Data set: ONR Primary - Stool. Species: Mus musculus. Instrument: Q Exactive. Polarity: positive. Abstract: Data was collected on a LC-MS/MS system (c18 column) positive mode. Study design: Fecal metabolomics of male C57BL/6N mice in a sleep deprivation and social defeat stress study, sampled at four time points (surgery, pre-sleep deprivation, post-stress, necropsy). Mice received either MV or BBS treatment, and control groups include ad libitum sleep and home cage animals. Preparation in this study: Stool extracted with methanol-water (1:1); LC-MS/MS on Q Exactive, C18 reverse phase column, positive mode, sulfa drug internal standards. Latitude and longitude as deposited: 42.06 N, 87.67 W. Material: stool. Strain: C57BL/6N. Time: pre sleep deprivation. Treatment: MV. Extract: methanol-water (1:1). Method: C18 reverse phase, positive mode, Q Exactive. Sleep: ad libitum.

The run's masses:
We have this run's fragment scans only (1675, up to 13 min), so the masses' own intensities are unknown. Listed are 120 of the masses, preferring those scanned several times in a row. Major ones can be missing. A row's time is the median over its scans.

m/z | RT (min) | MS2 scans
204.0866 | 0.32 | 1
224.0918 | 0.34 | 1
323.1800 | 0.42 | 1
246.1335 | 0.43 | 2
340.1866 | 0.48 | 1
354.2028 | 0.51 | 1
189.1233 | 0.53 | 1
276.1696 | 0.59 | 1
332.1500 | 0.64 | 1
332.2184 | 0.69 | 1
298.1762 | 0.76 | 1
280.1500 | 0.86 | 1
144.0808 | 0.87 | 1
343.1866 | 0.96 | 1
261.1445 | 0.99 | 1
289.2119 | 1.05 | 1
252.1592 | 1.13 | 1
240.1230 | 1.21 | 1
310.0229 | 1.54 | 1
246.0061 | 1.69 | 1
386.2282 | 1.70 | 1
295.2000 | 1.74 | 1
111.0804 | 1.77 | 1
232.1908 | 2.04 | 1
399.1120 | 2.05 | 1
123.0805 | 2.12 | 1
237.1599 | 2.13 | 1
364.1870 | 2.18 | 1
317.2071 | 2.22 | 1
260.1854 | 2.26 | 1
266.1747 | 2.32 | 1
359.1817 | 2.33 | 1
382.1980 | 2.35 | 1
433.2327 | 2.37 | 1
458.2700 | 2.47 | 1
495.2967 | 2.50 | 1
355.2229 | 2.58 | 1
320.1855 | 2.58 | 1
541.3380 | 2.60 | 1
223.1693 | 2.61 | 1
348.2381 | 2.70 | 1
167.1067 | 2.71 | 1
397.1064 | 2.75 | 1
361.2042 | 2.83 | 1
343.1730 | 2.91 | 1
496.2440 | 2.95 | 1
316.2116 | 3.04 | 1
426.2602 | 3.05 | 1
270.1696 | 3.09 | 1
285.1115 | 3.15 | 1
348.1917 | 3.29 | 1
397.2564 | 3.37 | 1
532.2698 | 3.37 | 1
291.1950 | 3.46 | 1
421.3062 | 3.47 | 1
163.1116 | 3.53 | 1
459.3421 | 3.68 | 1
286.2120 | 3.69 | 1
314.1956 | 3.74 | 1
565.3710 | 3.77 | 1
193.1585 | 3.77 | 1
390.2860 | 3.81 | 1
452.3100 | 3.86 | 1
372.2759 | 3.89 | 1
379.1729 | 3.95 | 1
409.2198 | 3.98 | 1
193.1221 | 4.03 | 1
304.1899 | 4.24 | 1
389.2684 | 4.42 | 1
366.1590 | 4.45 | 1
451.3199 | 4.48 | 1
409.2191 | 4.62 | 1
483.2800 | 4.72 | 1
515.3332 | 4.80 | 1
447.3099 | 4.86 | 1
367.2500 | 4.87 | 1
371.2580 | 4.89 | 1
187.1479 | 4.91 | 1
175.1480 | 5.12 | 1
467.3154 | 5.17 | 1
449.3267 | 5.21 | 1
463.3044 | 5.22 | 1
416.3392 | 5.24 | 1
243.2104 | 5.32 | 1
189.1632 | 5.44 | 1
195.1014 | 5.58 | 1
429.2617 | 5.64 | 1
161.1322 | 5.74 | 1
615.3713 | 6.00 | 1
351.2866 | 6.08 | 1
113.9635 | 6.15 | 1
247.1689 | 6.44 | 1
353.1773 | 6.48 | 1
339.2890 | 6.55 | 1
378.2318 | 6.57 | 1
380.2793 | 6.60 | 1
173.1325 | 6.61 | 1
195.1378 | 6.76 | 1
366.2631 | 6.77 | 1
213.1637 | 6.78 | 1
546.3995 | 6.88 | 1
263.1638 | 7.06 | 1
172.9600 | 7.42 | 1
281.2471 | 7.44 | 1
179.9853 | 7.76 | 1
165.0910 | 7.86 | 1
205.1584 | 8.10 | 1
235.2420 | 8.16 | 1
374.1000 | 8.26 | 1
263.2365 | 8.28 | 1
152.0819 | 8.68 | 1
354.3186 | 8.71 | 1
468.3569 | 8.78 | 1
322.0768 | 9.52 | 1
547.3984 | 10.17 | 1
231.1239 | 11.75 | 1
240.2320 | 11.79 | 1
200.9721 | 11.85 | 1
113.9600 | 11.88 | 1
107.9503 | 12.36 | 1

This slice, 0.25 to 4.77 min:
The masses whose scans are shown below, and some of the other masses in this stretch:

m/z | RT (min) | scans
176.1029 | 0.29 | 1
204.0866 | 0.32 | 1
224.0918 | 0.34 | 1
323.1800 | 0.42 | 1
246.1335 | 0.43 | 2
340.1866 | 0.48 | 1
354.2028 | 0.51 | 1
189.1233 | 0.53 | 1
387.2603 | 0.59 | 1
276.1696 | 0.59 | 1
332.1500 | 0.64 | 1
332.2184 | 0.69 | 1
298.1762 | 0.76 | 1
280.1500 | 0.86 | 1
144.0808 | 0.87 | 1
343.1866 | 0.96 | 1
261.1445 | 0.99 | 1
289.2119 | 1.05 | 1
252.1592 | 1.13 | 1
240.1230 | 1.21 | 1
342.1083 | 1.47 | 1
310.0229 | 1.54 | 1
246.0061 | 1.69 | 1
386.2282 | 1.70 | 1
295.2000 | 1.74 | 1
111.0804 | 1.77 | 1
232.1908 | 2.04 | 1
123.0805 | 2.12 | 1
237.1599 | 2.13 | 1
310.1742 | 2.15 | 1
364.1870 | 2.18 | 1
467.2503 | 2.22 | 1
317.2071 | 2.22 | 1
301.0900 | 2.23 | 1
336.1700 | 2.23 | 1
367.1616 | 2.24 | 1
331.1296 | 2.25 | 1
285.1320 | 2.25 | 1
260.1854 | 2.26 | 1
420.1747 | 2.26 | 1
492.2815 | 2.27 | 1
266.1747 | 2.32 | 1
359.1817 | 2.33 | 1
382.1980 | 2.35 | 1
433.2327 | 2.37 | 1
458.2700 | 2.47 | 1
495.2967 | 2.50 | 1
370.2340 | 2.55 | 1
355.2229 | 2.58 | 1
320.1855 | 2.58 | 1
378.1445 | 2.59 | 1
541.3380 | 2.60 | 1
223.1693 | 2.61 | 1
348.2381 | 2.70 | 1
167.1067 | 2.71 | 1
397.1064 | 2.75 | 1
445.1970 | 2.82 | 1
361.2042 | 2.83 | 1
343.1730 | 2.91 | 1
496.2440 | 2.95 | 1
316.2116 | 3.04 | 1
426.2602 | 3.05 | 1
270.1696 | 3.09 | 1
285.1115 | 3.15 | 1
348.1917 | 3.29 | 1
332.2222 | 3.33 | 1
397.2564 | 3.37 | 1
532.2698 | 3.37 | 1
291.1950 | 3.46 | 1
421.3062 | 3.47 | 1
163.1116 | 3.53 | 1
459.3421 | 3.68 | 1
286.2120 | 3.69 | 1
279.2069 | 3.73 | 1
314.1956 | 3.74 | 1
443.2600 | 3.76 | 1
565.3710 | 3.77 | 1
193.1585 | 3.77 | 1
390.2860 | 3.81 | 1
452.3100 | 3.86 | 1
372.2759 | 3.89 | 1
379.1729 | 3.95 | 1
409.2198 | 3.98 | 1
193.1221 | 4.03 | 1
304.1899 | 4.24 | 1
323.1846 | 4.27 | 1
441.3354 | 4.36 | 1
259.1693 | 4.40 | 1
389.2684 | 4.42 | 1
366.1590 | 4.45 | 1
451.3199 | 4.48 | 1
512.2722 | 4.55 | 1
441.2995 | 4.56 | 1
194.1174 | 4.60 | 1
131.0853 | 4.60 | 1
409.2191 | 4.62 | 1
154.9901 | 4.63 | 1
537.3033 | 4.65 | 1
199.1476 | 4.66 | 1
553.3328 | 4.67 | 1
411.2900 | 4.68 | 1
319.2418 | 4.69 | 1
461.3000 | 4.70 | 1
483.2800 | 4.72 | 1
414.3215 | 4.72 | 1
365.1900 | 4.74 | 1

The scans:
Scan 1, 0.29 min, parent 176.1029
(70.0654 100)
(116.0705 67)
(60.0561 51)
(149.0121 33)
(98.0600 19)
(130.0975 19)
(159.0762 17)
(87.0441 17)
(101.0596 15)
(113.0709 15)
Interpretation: C6H14N3O3+; most likely C6H13N3O3 as [M+H]+. No structure assigned.
Peaks:
  70.0654 C4H8N+
  87.0441 C4H7O2+ loss of C2H7N3O
  98.0600 C5H8NO+ loss of CH6N2O2
  101.0596 C5H9O2+ loss of CH5N3O
  113.0709 C5H9N2O+ loss of CH5NO2
  116.0705 C5H10NO2+ loss of CH4N2O
  130.0975 C5H12N3O+ loss of CH2O2
  159.0762 C6H11N2O3+ loss of NH3
Possible structures for C6H13N3O3 [M+H]+ (probability):
  Citrulline, NC(=O)NCCCC(N)C(=O)O: 30%
  5-Guanidino-2-hydroxypentanoic acid, N=C(N)NCCCC(O)C(=O)O: 11%
  something else: 59%

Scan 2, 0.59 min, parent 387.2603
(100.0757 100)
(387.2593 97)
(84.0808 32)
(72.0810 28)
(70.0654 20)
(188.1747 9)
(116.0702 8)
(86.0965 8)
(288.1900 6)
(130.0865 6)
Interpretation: C18H35N4O5+; most likely C18H34N4O5 as [M+H]+. No structure assigned. Class: Carboxylic acids and derivatives. A better scan would help confirm this.
Peaks:
  70.0654 C4H8N+
  72.0810 C4H10N+
  84.0808 C5H10N+
  86.0965 C5H12N+
  100.0757 C5H10NO+
  116.0702 C5H10NO2+
  130.0865 C6H12NO2+
  188.1747 C9H22N3O+
  387.2593 C18H35N4O5+ precursor

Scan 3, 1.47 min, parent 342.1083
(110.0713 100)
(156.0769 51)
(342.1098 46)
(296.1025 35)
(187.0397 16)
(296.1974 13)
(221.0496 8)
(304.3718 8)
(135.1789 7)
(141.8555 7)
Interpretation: Best formula C17H15N3O5 as [M+H]+; not identified further.
Peaks:
  110.0713 C5H8N3+
  156.0769 C6H10N3O2+
  187.0397 C11H7O3+
  296.1025 C16H14N3O3+ loss of CH2O2
  342.1098 C17H16N3O5+ precursor

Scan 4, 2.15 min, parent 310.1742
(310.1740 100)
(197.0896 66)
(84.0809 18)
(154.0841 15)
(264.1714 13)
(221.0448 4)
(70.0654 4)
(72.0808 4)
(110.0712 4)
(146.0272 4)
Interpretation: C13H25N3NaO4+; most likely C13H25N3O4 as [M+Na]+. No structure assigned.
Peaks:
  70.0654 C4H8N+
  72.0808 C4H10N+
  84.0809 C5H10N+
  110.0712 C5H8N3+
  154.0841 C6H13NNaO2+
  197.0896 C7H14N2NaO3+
  310.1740 C13H25N3NaO4+ precursor

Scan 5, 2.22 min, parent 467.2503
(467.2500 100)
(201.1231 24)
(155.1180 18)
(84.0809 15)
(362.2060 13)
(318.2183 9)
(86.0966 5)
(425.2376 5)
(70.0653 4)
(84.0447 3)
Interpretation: Ion formula probably C22H35N4O7+. A better scan would help confirm this.
Peaks:
  70.0653 C4H8N+
  84.0447 C4H6NO+
  84.0809 C5H10N+
  86.0966 C5H12N+
  155.1180 C8H15N2O+
  201.1231 C9H17N2O3+
  318.2183 C18H28N3O2+
  362.2060 C19H28N3O4+
  425.2376 C20H33N4O6+ loss of C2H2O
  467.2500 C22H35N4O7+ precursor

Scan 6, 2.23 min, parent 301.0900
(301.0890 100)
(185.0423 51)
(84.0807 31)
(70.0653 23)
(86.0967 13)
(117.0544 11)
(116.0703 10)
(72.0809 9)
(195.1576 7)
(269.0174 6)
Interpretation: By mass alone: 117.0544 C5H9O3+, 116.0703 C5H10NO2+, 86.0967 C5H12N+, 84.0807 C5H10N+, 72.0809 C4H10N+, 70.0653 C4H8N+. Commonly read as 86.0967 (leucine or isoleucine immonium), 84.0807 (lysine or pipecolate immonium), 70.0653 (proline immonium), though other structures fit.

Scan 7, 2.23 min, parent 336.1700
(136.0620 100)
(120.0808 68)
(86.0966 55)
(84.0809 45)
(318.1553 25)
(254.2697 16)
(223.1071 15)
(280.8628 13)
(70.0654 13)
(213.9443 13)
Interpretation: By mass alone: 120.0808 C8H10N+, 86.0966 C5H12N+, 84.0809 C5H10N+, 70.0654 C4H8N+. Commonly read as 120.0808 (phenylalanine immonium), 86.0966 (leucine or isoleucine immonium), 84.0809 (lysine or pipecolate immonium), though other structures fit.

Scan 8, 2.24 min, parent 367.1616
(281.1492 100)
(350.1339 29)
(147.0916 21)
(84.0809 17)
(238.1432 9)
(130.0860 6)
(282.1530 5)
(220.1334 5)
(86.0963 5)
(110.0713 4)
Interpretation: Ion formula probably C16H23N4O6+. A better scan would help confirm this.
Peaks:
  84.0809 C5H10N+
  86.0963 C5H12N+
  110.0713 C5H8N3+
  130.0860 C6H12NO2+
  147.0916 C9H11N2+
  220.1334 C13H18NO2+
  238.1432 C13H20NO3+
  281.1492 C14H21N2O4+ loss of C2H2N2O2
  350.1339 C16H20N3O6+ loss of NH3

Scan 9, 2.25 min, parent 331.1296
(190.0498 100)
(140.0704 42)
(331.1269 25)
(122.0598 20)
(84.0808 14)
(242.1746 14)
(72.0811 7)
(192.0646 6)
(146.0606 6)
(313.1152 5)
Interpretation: Tentative formulas, best first: C17H19N2O5+, score 0.38. By mass alone: 140.0704 C7H10NO2+, 122.0598 C7H8NO+, 84.0808 C5H10N+, 72.0811 C4H10N+.

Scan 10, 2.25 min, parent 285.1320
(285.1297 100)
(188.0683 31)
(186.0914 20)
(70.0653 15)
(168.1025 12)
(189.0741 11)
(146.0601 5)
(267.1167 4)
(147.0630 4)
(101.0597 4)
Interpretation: By mass alone: 168.1025 C9H14NO2+, 101.0597 C5H9O2+, 70.0653 C4H8N+. Commonly read as 70.0653 (proline immonium), though other structures fit.

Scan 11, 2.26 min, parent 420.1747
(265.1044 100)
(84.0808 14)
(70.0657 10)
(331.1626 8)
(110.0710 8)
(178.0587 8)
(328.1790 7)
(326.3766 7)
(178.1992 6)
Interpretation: By mass alone: 110.0710 C5H8N3+, 84.0808 C5H10N+, 70.0657 C4H8N+.

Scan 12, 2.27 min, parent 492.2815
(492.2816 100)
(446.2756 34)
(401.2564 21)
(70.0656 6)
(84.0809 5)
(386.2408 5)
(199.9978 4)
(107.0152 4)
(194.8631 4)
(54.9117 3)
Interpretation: Ion formula probably C24H38N5O6+.
Peaks:
  70.0656 C4H8N+
  84.0809 C5H10N+
  386.2408 C17H32N5O5+
  401.2564 C22H33N4O3+ loss of C2H5NO3
  446.2756 C23H36N5O4+ loss of CH2O2
  492.2816 C24H38N5O6+ precursor
Possible structures for C24H37N5O6 [M+H]+ (probability):
  O=COCN1CCCN2CCN(CC(=O)O)CCCN(CC1)CC(Cc1ccc([N+](=O)[O-])cc1)C2: 11%
  something else: 89%

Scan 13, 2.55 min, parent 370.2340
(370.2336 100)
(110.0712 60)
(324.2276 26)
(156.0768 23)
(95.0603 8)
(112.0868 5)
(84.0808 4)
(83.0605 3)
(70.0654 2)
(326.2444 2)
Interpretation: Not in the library, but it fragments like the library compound (CCCCCCCCCCCC(=O)NC(Cc1c[nH]cn1)C(=O)O) offset by +31.9898 = +O2. Ion C18H32N3O5+, neutral C18H31N3O5. Probably two more oxygens; the site is not known. Treat the relationship as a lead only.
Peaks:
  83.0605 C4H7N2+
  95.0603 C5H7N2+
  110.0712 C5H8N3+
  112.0868 C5H10N3+
  156.0768 C6H10N3O2+
  324.2276 C17H30N3O3+ loss of CH2O2
  370.2336 C18H32N3O5+ precursor

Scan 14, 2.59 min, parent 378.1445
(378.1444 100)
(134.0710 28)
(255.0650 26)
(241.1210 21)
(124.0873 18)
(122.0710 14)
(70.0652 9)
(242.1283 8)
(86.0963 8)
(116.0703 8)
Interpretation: Ion C21H20N3O4+; neutral C21H19N3O4, RDBE 14; structure open.
Peaks:
  70.0652 C4H8N+
  86.0963 C5H12N+
  116.0703 C5H10NO2+
  122.0710 C6H8N3+
  124.0873 C6H10N3+
  134.0710 C7H8N3+
  241.1210 C14H15N3O+•
  242.1283 C14H16N3O+
  255.0650 C15H11O4+
  378.1444 C21H20N3O4+ precursor

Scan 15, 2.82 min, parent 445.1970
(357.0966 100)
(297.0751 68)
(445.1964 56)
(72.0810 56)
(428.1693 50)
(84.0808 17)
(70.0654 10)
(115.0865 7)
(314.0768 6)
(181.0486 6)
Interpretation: Level 4: C23H29N2O7+.
Peaks:
  70.0654 C4H8N+
  72.0810 C4H10N+
  84.0808 C5H10N+
  115.0865 C5H11N2O+
  181.0486 C9H9O4+
  297.0751 C17H13O5+
  357.0966 C19H17O7+ loss of C4H12N2
  428.1693 C23H26NO7+ loss of NH3
  445.1964 C23H29N2O7+ precursor

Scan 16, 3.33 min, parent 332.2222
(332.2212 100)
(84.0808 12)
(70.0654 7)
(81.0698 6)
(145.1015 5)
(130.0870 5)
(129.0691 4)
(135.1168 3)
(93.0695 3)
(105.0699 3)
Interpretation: Composition C20H30NO3+; not identified further.
Peaks:
  70.0654 C4H8N+
  81.0698 C6H9+
  84.0808 C5H10N+
  93.0695 C7H9+
  105.0699 C8H9+
  129.0691 C10H9+
  130.0870 C6H12NO2+
  135.1168 C10H15+
  145.1015 C11H13+
  332.2212 C20H30NO3+ precursor

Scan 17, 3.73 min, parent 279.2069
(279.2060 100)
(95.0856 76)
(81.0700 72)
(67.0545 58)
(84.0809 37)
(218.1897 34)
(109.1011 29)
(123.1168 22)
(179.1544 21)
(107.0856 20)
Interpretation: Best formula C16H26N2O2 as [M+H]+; not identified further.
Peaks:
  67.0545 C5H7+
  81.0700 C6H9+
  84.0809 C5H10N+
  95.0856 C7H11+
  107.0856 C8H11+
  109.1011 C8H13+
  123.1168 C9H15+
  179.1544 C11H19N2+
  218.1897 C15H24N+ loss of CH3NO2
  279.2060 C16H27N2O2+ precursor

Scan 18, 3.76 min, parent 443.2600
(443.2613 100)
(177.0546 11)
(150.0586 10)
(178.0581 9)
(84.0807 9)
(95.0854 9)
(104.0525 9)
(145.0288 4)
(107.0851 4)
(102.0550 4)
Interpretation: By mass alone: 107.0851 C8H11+, 102.0550 C4H8NO2+, 95.0854 C7H11+, 84.0807 C5H10N+. Commonly read as 84.0807 (lysine or pipecolate immonium), though other structures fit.

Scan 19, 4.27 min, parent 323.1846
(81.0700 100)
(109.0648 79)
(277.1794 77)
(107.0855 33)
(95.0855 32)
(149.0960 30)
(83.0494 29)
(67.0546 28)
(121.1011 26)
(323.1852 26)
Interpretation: Composition C18H27O5+; not identified further.
Peaks:
  67.0546 C5H7+
  81.0700 C6H9+
  83.0494 C5H7O+
  95.0855 C7H11+
  107.0855 C8H11+
  109.0648 C7H9O+
  121.1011 C9H13+
  149.0960 C10H13O+
  277.1794 C17H25O3+ loss of CH2O2
  323.1852 C18H27O5+ precursor

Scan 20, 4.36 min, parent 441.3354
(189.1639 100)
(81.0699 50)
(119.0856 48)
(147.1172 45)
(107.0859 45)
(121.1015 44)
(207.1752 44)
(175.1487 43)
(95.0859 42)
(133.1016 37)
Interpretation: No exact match. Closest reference: Trametenolic acid, CC(C)=CCCC(C(=O)O)C1CCC2(C)C3=C(CCC12C)C1(C)CCC(O)C(C)(C)C1CC3 ([M+H-H2O]+ 439.3571), shifted by +1.9793 (+O -CH2). Ion formula C29H45O3+. The scaffold is a hypothesis.
Peaks:
  81.0699 C6H9+
  95.0859 C7H11+
  107.0859 C8H11+
  119.0856 C9H11+
  121.1015 C9H13+
  133.1016 C10H13+
  147.1172 C11H15+
  175.1487 C13H19+
  189.1639 C14H21+

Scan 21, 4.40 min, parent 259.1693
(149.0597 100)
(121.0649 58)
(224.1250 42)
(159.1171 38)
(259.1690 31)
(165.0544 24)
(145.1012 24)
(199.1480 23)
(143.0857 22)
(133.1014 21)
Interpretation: Ion formula probably C17H23O2+.
Peaks:
  121.0649 C8H9O+
  133.1014 C10H13+
  143.0857 C11H11+
  145.1012 C11H13+
  149.0597 C9H9O2+
  159.1171 C12H15+
  199.1480 C15H19+ loss of C2H4O2
  259.1690 C17H23O2+ precursor

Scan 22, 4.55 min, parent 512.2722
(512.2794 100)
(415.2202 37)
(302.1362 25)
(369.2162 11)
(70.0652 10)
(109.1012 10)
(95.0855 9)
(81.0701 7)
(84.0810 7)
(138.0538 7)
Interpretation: By mass alone: 109.1012 C8H13+, 95.0855 C7H11+, 84.0810 C5H10N+, 81.0701 C6H9+, 70.0652 C4H8N+. Commonly read as 84.0810 (lysine or pipecolate immonium), 70.0652 (proline immonium), though other structures fit.

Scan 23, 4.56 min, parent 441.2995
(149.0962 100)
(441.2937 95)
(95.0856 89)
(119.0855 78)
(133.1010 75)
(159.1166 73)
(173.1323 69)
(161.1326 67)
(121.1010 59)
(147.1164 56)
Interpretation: By mass alone: 173.1323 C13H17+, 161.1326 C12H17+, 159.1166 C12H15+, 149.0962 C10H13O+, 147.1164 C11H15+, 133.1010 C10H13+, 121.1010 C9H13+, 119.0855 C9H11+, 95.0856 C7H11+.

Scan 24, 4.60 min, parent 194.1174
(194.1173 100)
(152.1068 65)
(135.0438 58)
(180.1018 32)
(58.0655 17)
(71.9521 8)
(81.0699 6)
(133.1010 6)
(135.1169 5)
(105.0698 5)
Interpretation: Ion formula probably C11H16NO2+.
Peaks:
  58.0655 C3H8N+
  81.0699 C6H9+
  105.0698 C8H9+ loss of C3H7NO2
  133.1010 C10H13+ loss of CH3NO2
  135.0438 C8H7O2+ loss of C3H9N
  135.1169 C10H15+ loss of CHNO2
  152.1068 C9H14NO+ loss of C2H2O
  180.1018 C10H14NO2+ loss of CH2
  194.1173 C11H16NO2+ precursor

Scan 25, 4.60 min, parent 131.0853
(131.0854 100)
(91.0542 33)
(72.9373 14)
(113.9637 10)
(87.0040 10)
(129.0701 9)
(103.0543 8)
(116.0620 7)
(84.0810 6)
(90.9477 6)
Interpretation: Neutral losses: C2H4 to 103.0543. By mass alone: 129.0701 C10H9+, 103.0543 C8H7+, 91.0542 C7H7+. Commonly read as 91.0542 (benzyl or tropylium), though other structures fit.

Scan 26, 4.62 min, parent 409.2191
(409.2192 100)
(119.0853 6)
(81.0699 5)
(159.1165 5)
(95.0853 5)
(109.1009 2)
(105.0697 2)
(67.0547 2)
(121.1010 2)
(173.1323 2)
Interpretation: By mass alone: 173.1323 C13H17+, 159.1165 C12H15+, 121.1010 C9H13+, 119.0853 C9H11+, 109.1009 C8H13+, 105.0697 C8H9+, 95.0853 C7H11+, 81.0699 C6H9+, 67.0547 C5H7+.

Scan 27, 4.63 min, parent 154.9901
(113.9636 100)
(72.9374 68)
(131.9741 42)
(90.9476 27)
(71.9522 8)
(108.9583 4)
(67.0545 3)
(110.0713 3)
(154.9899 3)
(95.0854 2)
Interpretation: Reads as inorganic or metal-containing ion.

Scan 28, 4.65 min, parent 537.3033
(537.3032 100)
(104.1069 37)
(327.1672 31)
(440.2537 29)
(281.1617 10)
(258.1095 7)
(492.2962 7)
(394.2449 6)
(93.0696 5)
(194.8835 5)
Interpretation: C28H42N4NaO5+; most likely C28H42N4O5 as [M+Na]+. No structure assigned. This ion alone may not settle the call.
Peaks:
  93.0696 C7H9+
  104.1069 C5H14NO+
  394.2449 C22H33N3NaO2+
  537.3032 C28H42N4NaO5+ precursor

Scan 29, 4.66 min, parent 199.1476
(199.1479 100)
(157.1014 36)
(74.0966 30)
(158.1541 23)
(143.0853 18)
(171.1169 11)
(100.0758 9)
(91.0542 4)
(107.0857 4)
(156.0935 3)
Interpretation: Composition C15H19+; not identified further. A better scan would help confirm this.
Peaks:
  91.0542 C7H7+
  107.0857 C8H11+ loss of C7H8
  143.0853 C11H11+ loss of C4H8
  157.1014 C12H13+ loss of C3H6
  171.1169 C13H15+ loss of C2H4
  199.1479 C15H19+ precursor

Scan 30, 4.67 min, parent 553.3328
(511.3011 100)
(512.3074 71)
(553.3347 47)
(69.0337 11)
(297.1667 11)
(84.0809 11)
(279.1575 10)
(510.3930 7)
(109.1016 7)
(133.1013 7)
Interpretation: By mass alone: 133.1013 C10H13+, 109.1016 C8H13+, 84.0809 C5H10N+, 69.0337 C4H5O+.

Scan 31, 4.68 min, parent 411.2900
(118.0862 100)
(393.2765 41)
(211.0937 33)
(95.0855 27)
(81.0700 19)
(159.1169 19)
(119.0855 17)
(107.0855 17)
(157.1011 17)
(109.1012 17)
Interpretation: By mass alone: 159.1169 C12H15+, 157.1011 C12H13+, 119.0855 C9H11+, 118.0862 C5H12NO2+, 109.1012 C8H13+, 107.0855 C8H11+, 95.0855 C7H11+, 81.0700 C6H9+.

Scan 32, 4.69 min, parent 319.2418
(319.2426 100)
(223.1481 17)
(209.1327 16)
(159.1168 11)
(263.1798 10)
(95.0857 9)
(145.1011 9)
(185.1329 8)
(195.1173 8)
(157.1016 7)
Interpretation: Ion formula probably C24H31+.
Peaks:
  95.0857 C7H11+
  145.1011 C11H13+
  157.1016 C12H13+
  159.1168 C12H15+
  185.1329 C14H17+
  195.1173 C15H15+
  209.1327 C16H17+
  223.1481 C17H19+ loss of C7H12
  263.1798 C20H23+ loss of C4H8
  319.2426 C24H31+ precursor

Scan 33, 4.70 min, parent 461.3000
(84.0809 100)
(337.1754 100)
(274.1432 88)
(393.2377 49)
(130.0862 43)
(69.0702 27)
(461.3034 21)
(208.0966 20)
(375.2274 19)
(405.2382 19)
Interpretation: C26H41N2O5+; most likely C26H40N2O5 as [M+H]+. No structure assigned.
Peaks:
  69.0702 C5H9+
  84.0809 C5H10N+
  130.0862 C6H12NO2+
  208.0966 C11H14NO3+
  274.1432 C16H20NO3+
  337.1754 C17H25N2O5+
  375.2274 C21H31N2O4+ loss of C5H10O
  393.2377 C21H33N2O5+ loss of C5H8
  405.2382 C22H33N2O5+ loss of C4H8
  461.3034 C26H41N2O5+ precursor

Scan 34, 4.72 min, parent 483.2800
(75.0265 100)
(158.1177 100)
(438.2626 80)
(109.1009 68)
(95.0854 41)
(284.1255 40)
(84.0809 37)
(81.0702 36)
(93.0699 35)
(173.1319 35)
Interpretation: Ion formula probably C26H40N2NaO5+. This ion alone may not settle the call.
Peaks:
  81.0702 C6H9+
  84.0809 C5H10N+
  93.0699 C7H9+
  95.0854 C7H11+
  109.1009 C8H13+
  158.1177 C8H16NO2+
  173.1319 C13H17+
  284.1255 C15H19NNaO3+
  438.2626 C25H37NNaO4+ loss of CH3NO

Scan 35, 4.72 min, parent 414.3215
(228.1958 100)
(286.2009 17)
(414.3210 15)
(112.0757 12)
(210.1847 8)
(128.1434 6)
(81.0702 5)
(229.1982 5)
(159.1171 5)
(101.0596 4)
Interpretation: Tentative formulas, best first: C23H44NO5+, score 0.88. If right, neutral C23H43NO5, [M+H]+. If C23H44NO5+: assigned ions: 286.2009 C15H28NO4+, 228.1958 C13H26NO2+, 210.1847 C13H24NO+, 159.1171 C12H15+, 128.1434 C8H18N+, 112.0757 C6H10NO+, 101.0596 C5H9O2+, 81.0702 C6H9+.

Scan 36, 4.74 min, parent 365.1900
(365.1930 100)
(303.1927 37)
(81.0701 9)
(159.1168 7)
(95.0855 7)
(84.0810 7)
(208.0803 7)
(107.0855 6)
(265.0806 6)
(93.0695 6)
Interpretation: By mass alone: 159.1168 C12H15+, 107.0855 C8H11+, 95.0855 C7H11+, 93.0695 C7H9+, 84.0810 C5H10N+, 81.0701 C6H9+. Commonly read as 84.0810 (lysine or pipecolate immonium), though other structures fit.

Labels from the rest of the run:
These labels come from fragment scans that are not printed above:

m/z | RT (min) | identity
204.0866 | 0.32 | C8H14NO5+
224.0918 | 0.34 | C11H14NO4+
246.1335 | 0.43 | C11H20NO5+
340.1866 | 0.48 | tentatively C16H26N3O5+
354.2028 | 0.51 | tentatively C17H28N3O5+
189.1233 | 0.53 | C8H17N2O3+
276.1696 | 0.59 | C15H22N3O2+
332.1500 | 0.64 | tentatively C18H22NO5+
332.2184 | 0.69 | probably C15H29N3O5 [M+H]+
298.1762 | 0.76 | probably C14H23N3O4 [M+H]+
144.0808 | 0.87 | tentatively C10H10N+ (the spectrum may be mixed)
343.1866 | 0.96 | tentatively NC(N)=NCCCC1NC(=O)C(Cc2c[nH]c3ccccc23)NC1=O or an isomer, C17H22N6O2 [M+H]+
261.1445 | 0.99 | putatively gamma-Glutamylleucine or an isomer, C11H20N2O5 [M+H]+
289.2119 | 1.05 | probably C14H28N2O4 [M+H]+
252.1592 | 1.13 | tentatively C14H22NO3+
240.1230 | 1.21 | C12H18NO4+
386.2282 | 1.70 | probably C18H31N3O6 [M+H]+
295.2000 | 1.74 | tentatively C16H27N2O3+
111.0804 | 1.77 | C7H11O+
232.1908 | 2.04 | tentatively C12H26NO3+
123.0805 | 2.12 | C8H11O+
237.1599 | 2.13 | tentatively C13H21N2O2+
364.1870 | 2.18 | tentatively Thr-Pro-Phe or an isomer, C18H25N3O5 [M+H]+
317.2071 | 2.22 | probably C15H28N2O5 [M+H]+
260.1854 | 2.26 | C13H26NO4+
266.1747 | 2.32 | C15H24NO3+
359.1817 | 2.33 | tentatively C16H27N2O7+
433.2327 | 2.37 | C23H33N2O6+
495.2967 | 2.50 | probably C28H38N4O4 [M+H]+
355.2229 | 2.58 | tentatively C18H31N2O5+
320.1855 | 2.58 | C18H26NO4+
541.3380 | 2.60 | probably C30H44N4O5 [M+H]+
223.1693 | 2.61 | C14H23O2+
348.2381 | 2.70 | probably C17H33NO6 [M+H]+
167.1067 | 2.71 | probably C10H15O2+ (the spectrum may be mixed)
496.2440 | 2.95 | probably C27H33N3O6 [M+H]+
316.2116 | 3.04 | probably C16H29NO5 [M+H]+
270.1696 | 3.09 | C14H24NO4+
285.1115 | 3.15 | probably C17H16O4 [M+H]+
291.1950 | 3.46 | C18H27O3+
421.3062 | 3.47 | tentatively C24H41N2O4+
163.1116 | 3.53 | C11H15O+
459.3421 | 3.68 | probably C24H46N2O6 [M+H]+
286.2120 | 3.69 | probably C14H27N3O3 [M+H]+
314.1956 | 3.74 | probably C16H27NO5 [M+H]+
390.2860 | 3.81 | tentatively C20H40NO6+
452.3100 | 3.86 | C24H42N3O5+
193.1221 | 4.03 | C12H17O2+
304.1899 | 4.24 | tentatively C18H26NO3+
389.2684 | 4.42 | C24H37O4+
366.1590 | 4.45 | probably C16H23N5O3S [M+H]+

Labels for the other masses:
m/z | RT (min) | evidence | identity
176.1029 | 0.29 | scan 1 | probably C6H13N3O3 [M+H]+
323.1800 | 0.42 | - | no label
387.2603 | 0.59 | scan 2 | probably C18H34N4O5 [M+H]+
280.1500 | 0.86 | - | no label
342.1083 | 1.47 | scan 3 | probably C17H15N3O5 [M+H]+
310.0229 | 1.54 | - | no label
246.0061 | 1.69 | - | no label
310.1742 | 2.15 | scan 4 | probably C13H25N3O4 [M+Na]+
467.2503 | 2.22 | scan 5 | tentatively C22H35N4O7+
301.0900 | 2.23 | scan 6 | no label
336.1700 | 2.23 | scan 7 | no label
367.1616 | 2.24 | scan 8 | tentatively C16H23N4O6+
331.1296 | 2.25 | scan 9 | no label
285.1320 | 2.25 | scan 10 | no label
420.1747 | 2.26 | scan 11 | no label
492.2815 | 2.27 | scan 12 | tentatively C24H38N5O6+
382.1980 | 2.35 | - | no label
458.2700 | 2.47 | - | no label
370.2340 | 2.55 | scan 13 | C18H32N3O5+
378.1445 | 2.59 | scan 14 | C21H20N3O4+
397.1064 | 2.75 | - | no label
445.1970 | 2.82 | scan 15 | C23H29N2O7+
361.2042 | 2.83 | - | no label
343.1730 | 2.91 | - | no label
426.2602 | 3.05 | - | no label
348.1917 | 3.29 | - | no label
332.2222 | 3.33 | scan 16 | C20H30NO3+
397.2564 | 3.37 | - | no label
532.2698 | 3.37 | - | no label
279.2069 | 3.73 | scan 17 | probably C16H26N2O2 [M+H]+
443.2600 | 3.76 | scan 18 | no label
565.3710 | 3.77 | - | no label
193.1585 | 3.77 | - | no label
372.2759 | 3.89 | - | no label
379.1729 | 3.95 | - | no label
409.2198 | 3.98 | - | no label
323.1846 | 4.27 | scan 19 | C18H27O5+
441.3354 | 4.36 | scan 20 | C29H45O3+
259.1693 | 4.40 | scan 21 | tentatively C17H23O2+
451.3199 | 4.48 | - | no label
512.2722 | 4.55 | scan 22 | no label
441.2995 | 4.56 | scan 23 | no label
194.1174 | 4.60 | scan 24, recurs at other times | tentatively C11H16NO2+ (perhaps background, or a peak's tail)
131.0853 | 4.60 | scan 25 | no label
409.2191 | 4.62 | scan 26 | no label
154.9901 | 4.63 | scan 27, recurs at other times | probably an inorganic or metal-containing ion (perhaps background, or a peak's tail)
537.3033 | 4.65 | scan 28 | probably C28H42N4O5 [M+Na]+
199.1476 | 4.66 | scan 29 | probably C15H19+
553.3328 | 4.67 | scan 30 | no label
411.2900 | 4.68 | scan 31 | no label
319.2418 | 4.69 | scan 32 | tentatively C24H31+
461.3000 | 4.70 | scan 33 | probably C26H40N2O5 [M+H]+
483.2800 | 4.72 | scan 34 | tentatively C26H40N2NaO5+
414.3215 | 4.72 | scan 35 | no label
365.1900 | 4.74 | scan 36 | no label